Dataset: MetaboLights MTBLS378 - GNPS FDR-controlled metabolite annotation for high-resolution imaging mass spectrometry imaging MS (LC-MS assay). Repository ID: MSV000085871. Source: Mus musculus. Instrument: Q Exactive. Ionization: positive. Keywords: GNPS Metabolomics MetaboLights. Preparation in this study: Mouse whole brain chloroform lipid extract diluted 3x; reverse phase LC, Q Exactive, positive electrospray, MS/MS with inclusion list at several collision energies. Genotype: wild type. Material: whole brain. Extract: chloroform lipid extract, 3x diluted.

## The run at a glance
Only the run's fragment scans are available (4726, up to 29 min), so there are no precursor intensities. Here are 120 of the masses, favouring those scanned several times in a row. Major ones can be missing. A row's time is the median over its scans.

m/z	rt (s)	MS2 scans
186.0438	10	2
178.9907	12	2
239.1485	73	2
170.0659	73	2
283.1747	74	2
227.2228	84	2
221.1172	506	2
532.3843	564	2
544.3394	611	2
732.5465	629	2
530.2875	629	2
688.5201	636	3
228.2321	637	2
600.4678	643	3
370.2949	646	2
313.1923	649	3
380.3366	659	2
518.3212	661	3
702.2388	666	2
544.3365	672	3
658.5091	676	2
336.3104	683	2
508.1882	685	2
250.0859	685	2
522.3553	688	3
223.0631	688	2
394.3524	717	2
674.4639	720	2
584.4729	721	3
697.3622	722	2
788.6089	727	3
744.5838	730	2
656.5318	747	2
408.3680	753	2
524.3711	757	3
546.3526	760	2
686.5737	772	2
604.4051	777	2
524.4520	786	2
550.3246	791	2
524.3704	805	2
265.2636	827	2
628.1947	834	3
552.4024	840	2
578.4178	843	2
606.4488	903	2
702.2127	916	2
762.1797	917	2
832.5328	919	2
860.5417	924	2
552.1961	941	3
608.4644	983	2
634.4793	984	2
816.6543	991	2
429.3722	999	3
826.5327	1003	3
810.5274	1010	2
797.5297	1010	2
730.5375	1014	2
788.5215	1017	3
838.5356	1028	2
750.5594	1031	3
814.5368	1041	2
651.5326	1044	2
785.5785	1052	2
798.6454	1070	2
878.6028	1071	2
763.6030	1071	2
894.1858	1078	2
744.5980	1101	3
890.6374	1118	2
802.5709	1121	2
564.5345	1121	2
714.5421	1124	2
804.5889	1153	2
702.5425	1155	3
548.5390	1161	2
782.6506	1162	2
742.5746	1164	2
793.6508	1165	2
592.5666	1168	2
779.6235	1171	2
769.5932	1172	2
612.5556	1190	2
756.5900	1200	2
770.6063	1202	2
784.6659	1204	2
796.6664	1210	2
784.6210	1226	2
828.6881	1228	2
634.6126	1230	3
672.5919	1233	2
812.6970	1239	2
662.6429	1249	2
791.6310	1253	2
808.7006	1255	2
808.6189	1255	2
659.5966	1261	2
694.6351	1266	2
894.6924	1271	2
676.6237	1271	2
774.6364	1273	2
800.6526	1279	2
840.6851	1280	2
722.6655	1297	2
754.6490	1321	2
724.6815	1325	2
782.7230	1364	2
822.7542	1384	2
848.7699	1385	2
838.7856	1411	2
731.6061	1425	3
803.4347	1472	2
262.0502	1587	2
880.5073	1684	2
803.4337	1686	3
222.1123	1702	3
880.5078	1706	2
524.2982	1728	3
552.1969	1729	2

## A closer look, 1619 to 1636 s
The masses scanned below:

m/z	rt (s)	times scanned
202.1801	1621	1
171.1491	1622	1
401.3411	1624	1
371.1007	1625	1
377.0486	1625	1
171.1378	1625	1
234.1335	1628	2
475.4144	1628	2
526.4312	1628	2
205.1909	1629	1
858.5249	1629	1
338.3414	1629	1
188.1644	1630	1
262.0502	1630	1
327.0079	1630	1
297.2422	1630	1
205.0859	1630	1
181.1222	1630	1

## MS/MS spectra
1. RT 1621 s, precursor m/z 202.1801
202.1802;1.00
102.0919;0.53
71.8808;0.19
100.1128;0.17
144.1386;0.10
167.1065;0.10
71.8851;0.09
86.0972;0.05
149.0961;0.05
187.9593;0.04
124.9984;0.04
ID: Composition C11H24NO2+; not identified further.
Assigned peaks:
86.0972 = C5H12N+
100.1128 = C6H14N+
102.0919 = C5H12NO+
144.1386 = C8H18NO+ (loss of C3H6O)
202.1802 = precursor
Possible structures for C11H20O2 [M+NH4]+ (probability):
Cyclohexyl isovalerate, CC(C)CC(=O)OC1CCCCC1 0.27
something else 0.73

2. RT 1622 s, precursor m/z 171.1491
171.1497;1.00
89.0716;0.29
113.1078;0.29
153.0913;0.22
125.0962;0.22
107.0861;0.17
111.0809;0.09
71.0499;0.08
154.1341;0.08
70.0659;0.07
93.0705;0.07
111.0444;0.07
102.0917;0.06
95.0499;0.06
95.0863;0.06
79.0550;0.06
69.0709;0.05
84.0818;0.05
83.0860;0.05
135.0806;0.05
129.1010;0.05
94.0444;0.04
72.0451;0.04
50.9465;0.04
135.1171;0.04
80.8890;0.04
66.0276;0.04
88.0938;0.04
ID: C9H19N2O+; most likely C9H18N2O as [M+H]+. No structure assigned.
Assigned peaks:
70.0659 = C4H8N+
71.0499 = C4H7O+
72.0451 = C3H6NO+ (loss of C6H13N)
79.0550 = C6H7+
83.0860 = C6H11+ (loss of C3H8N2O)
89.0716 = C3H9N2O+ (loss of C6H10)
93.0705 = C7H9+
95.0863 = C7H11+ (loss of C2H8N2O)
102.0917 = C5H12NO+ (loss of C4H7N)
107.0861 = C8H11+
111.0809 = C7H11O+ (loss of C2H8N2)
113.1078 = C6H13N2+ (loss of C3H6O)
125.0962 = C8H13O+ (loss of CH6N2)
171.1497 = precursor

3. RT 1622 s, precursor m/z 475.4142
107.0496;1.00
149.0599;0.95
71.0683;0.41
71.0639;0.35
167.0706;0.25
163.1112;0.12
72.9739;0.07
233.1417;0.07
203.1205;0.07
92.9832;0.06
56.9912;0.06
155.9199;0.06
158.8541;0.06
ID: Small ions: 167.0706 C9H11O3+, 107.0496 C7H7O+.

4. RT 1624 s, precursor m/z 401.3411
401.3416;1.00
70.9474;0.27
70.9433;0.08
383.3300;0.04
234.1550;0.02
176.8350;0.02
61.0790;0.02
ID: C27H45O2+; most likely C27H44O2 as [M+H]+. No structure assigned.

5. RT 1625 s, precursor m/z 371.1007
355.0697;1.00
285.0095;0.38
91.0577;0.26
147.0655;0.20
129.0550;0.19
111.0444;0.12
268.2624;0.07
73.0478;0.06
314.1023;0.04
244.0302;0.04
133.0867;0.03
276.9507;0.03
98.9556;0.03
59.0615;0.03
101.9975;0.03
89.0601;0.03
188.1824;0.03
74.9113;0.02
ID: Reads as siloxane background ion.

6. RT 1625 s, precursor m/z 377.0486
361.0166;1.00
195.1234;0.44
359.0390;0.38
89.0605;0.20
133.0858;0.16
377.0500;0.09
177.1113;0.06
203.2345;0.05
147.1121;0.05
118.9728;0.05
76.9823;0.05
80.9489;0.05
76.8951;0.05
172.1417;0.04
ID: Mass differences fit H2O to 359.0390. Small ions: 147.1121 C6H15N2O2+, 133.0858 C6H13O3+. Commonly read as 133.0858 (polyethylene glycol unit), though other structures fit.

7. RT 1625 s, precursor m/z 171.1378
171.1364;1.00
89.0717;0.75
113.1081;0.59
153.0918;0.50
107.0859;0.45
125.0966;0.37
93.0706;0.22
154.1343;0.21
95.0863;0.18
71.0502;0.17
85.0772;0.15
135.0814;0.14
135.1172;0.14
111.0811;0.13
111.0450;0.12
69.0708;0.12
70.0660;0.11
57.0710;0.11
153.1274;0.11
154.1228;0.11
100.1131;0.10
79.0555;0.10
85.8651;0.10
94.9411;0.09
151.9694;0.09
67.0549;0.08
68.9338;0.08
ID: Mass differences fit H2O to 153.1274, 2 H2O to 135.1172, C2H6O to 125.0966. Small ions: 153.1274 C10H17O+, 125.0966 C8H13O+, 111.0811 C7H11O+, 67.0549 C5H7+.

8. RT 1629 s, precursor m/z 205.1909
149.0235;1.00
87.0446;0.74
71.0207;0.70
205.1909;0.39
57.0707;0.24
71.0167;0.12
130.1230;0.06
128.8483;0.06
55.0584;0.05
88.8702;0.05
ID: Composition C10H25N2O2+; not identified further. This ion alone may not settle the call. Some main peaks are unassigned, so the spectrum may be mixed.

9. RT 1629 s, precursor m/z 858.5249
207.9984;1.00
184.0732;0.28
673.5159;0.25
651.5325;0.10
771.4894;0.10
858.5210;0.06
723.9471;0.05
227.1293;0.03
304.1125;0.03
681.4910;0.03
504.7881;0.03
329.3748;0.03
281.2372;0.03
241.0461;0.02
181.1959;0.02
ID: C46H78NNaO10P+; most likely C46H78NO10P as [M+Na]+. No structure assigned. Likely class: Glycerophospholipids.
Assigned peaks:
207.9984 = C3H8NNaO6P+
858.5210 = precursor

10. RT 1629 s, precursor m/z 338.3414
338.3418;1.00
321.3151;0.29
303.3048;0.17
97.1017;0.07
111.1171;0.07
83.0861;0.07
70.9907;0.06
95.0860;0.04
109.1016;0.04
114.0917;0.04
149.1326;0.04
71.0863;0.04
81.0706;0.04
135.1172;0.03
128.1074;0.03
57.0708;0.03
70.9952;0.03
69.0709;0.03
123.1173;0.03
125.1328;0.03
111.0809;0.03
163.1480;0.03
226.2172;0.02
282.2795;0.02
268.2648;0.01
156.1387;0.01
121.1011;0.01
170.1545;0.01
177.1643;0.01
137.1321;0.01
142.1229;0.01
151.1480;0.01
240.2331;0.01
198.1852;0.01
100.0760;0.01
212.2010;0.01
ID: C22H44NO+; most likely C22H43NO as [M+H]+. No structure assigned. Likely class: Fatty Acyls.
Assigned peaks:
57.0708 = C4H9+
69.0709 = C5H9+
71.0863 = C5H11+
81.0706 = C6H9+
83.0861 = C6H11+
95.0860 = C7H11+
97.1017 = C7H13+
100.0760 = C5H10NO+
109.1016 = C8H13+
111.0809 = C7H11O+
111.1171 = C8H15+
114.0917 = C6H12NO+
121.1011 = C9H13+
123.1173 = C9H15+
125.1328 = C9H17+
128.1074 = C7H14NO+
135.1172 = C10H15+
137.1321 = C10H17+
142.1229 = C8H16NO+
149.1326 = C11H17+
151.1480 = C11H19+
156.1387 = C9H18NO+
163.1480 = C12H19+
170.1545 = C10H20NO+
177.1643 = C13H21+
198.1852 = C12H24NO+
212.2010 = C13H26NO+
226.2172 = C14H28NO+
240.2331 = C15H30NO+ (loss of C7H14)
282.2795 = C18H36NO+ (loss of C4H8)
303.3048 = C22H39+ (loss of H2O + NH3)
321.3151 = C22H41O+ (loss of NH3)
338.3418 = precursor

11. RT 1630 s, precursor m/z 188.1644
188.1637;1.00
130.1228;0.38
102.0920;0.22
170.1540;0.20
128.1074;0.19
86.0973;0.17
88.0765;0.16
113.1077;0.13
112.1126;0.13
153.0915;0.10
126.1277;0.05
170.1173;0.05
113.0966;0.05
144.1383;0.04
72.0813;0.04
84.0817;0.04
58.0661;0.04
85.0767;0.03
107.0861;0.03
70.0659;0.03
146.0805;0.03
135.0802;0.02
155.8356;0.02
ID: Composition C10H22NO2+; not identified further.
Assigned peaks:
58.0661 = C3H8N+
70.0659 = C4H8N+
72.0813 = C4H10N+
84.0817 = C5H10N+
86.0973 = C5H12N+
88.0765 = C4H10NO+
102.0920 = C5H12NO+ (loss of C5H10O)
107.0861 = C8H11+
112.1126 = C7H14N+ (loss of C3H8O2)
113.0966 = C7H13O+ (loss of C3H9NO)
126.1277 = C8H16N+ (loss of C2H6O2)
128.1074 = C7H14NO+ (loss of C3H8O)
130.1228 = C7H16NO+ (loss of C3H6O)
144.1383 = C8H18NO+ (loss of C2H4O)
170.1540 = C10H20NO+ (loss of H2O)
188.1637 = precursor

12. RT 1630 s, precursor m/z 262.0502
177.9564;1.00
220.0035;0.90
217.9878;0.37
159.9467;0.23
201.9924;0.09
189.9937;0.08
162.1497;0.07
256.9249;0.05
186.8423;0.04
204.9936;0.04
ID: Reads as inorganic or metal-containing ion.

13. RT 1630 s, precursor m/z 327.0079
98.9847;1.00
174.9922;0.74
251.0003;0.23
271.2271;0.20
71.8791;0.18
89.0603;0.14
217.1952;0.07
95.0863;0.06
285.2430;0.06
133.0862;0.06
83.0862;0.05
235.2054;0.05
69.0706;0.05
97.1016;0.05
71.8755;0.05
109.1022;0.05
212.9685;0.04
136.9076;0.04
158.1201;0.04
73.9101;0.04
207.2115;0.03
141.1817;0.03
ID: C9H19Cl3O4P+; most likely C9H18Cl3O4P as [M+H]+. No structure assigned.

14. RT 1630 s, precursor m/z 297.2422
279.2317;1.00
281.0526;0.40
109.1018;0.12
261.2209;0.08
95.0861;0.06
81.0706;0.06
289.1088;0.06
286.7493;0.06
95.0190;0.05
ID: Composition C18H33O3+; not identified further.
Assigned peaks:
81.0706 = C6H9+
95.0861 = C7H11+
109.1018 = C8H13+
261.2209 = C18H29O+ (loss of 2 H2O)
279.2317 = C18H31O2+ (loss of H2O)

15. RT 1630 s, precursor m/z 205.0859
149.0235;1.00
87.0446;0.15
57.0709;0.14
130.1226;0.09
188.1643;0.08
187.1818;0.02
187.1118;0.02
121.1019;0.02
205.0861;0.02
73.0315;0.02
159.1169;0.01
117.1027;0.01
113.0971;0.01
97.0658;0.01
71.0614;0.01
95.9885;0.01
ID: Likely Monobutyl phthalate, CCCCOC(=O)c1ccccc1C(=O)O (C12H14O4, [M+H-H2O]+). A better scan would help confirm this.
Assigned peaks:
57.0709 = C4H9+ from *CCCC
87.0446 = C4H7O2+
149.0235 = C8H5O3+ from *C(=O)c1ccccc1C(=O)O
205.0861 = precursor
Possible structures for C12H14O4 [M+H-H2O]+ (probability):
Monobutyl phthalate, CCCCOC(=O)c1ccccc1C(=O)O 0.74
something else 0.26

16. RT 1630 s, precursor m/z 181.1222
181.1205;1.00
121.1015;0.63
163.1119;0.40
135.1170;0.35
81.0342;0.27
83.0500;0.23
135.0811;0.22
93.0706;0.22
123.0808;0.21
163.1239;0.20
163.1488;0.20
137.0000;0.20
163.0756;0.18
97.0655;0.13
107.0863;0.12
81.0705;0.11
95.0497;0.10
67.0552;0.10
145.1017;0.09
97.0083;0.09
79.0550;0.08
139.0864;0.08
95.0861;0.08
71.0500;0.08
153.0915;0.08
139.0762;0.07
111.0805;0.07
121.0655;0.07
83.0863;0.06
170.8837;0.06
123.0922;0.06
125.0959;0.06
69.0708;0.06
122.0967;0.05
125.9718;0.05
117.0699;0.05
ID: Mass differences fit H2O to 163.1119, CH2O2 to 135.1170, C2H6O to 135.0811, C2H4O2 to 121.1015. Formula candidates: C11H17O2+ 0.90. Assuming C11H17O2+: peaks explained: 163.1119 C11H15O+, 153.0915 C9H13O2+, 145.1017 C11H13+, 139.0762 C8H11O2+, 135.1170 C10H15+, 135.0811 C9H11O+, 125.0959 C8H13O+, 123.0808 C8H11O+, 121.1015 C9H13+, 121.0655 C8H9O+, 117.0699 C9H9+, 111.0805 C7H11O+, 107.0863 C8H11+, 97.0655 C6H9O+, 95.0861 C7H11+, 95.0497 C6H7O+, 93.0706 C7H9+, 83.0863 C6H11+, 83.0500 C5H7O+, 81.0705 C6H9+, 81.0342 C5H5O+, 79.0550 C6H7+, 71.0500 C4H7O+, 69.0708 C5H9+, 67.0552 C5H7+.

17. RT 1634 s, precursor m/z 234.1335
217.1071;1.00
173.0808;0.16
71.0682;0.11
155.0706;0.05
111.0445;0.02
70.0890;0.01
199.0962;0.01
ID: Composition C10H20NO5+; not identified further.
Assigned peaks:
155.0706 = C8H11O3+
173.0808 = C8H13O4+ (loss of C2H7NO)
217.1071 = C10H17O5+ (loss of NH3)

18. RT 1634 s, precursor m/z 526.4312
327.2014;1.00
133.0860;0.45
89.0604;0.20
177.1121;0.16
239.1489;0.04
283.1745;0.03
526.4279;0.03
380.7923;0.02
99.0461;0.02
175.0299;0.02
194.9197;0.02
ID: C27H60NO8+; most likely C27H56O8 as [M+NH4]+. No structure assigned. Likely class: Organooxygen compounds.
Assigned peaks:
327.2014 = C14H31O8+
526.4279 = precursor

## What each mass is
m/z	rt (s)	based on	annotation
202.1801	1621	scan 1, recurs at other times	C11H24NO2+ (perhaps background, or a peak's tail)
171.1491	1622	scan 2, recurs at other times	probably C9H18N2O [M+H]+ (perhaps background, or a peak's tail)
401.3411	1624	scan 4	probably C27H44O2 [M+H]+
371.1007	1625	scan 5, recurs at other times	probably a siloxane background ion (perhaps background, or a peak's tail)
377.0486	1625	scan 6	no label
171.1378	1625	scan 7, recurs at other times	no label (perhaps background, or a peak's tail)
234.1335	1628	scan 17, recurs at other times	C10H20NO5+ (perhaps background, or a peak's tail)
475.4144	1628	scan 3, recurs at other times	no label (perhaps background, or a peak's tail)
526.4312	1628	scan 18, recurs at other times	probably C27H56O8 [M+NH4]+ (perhaps background, or a peak's tail)
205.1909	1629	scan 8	probably C10H25N2O2+ (the spectrum may be mixed)
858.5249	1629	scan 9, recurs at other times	probably C46H78NO10P [M+Na]+ (perhaps background, or a peak's tail)
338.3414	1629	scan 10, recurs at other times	probably C22H43NO [M+H]+ (perhaps background, or a peak's tail)
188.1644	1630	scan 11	C10H22NO2+
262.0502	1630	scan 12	probably an inorganic or metal-containing ion
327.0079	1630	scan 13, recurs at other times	probably C9H18Cl3O4P [M+H]+ (perhaps background, or a peak's tail)
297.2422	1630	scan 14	C18H33O3+
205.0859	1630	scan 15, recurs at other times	likely Monobutyl phthalate, C12H14O4 [M+H-H2O]+, usually a lab contaminant (perhaps background, or a peak's tail)
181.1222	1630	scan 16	no label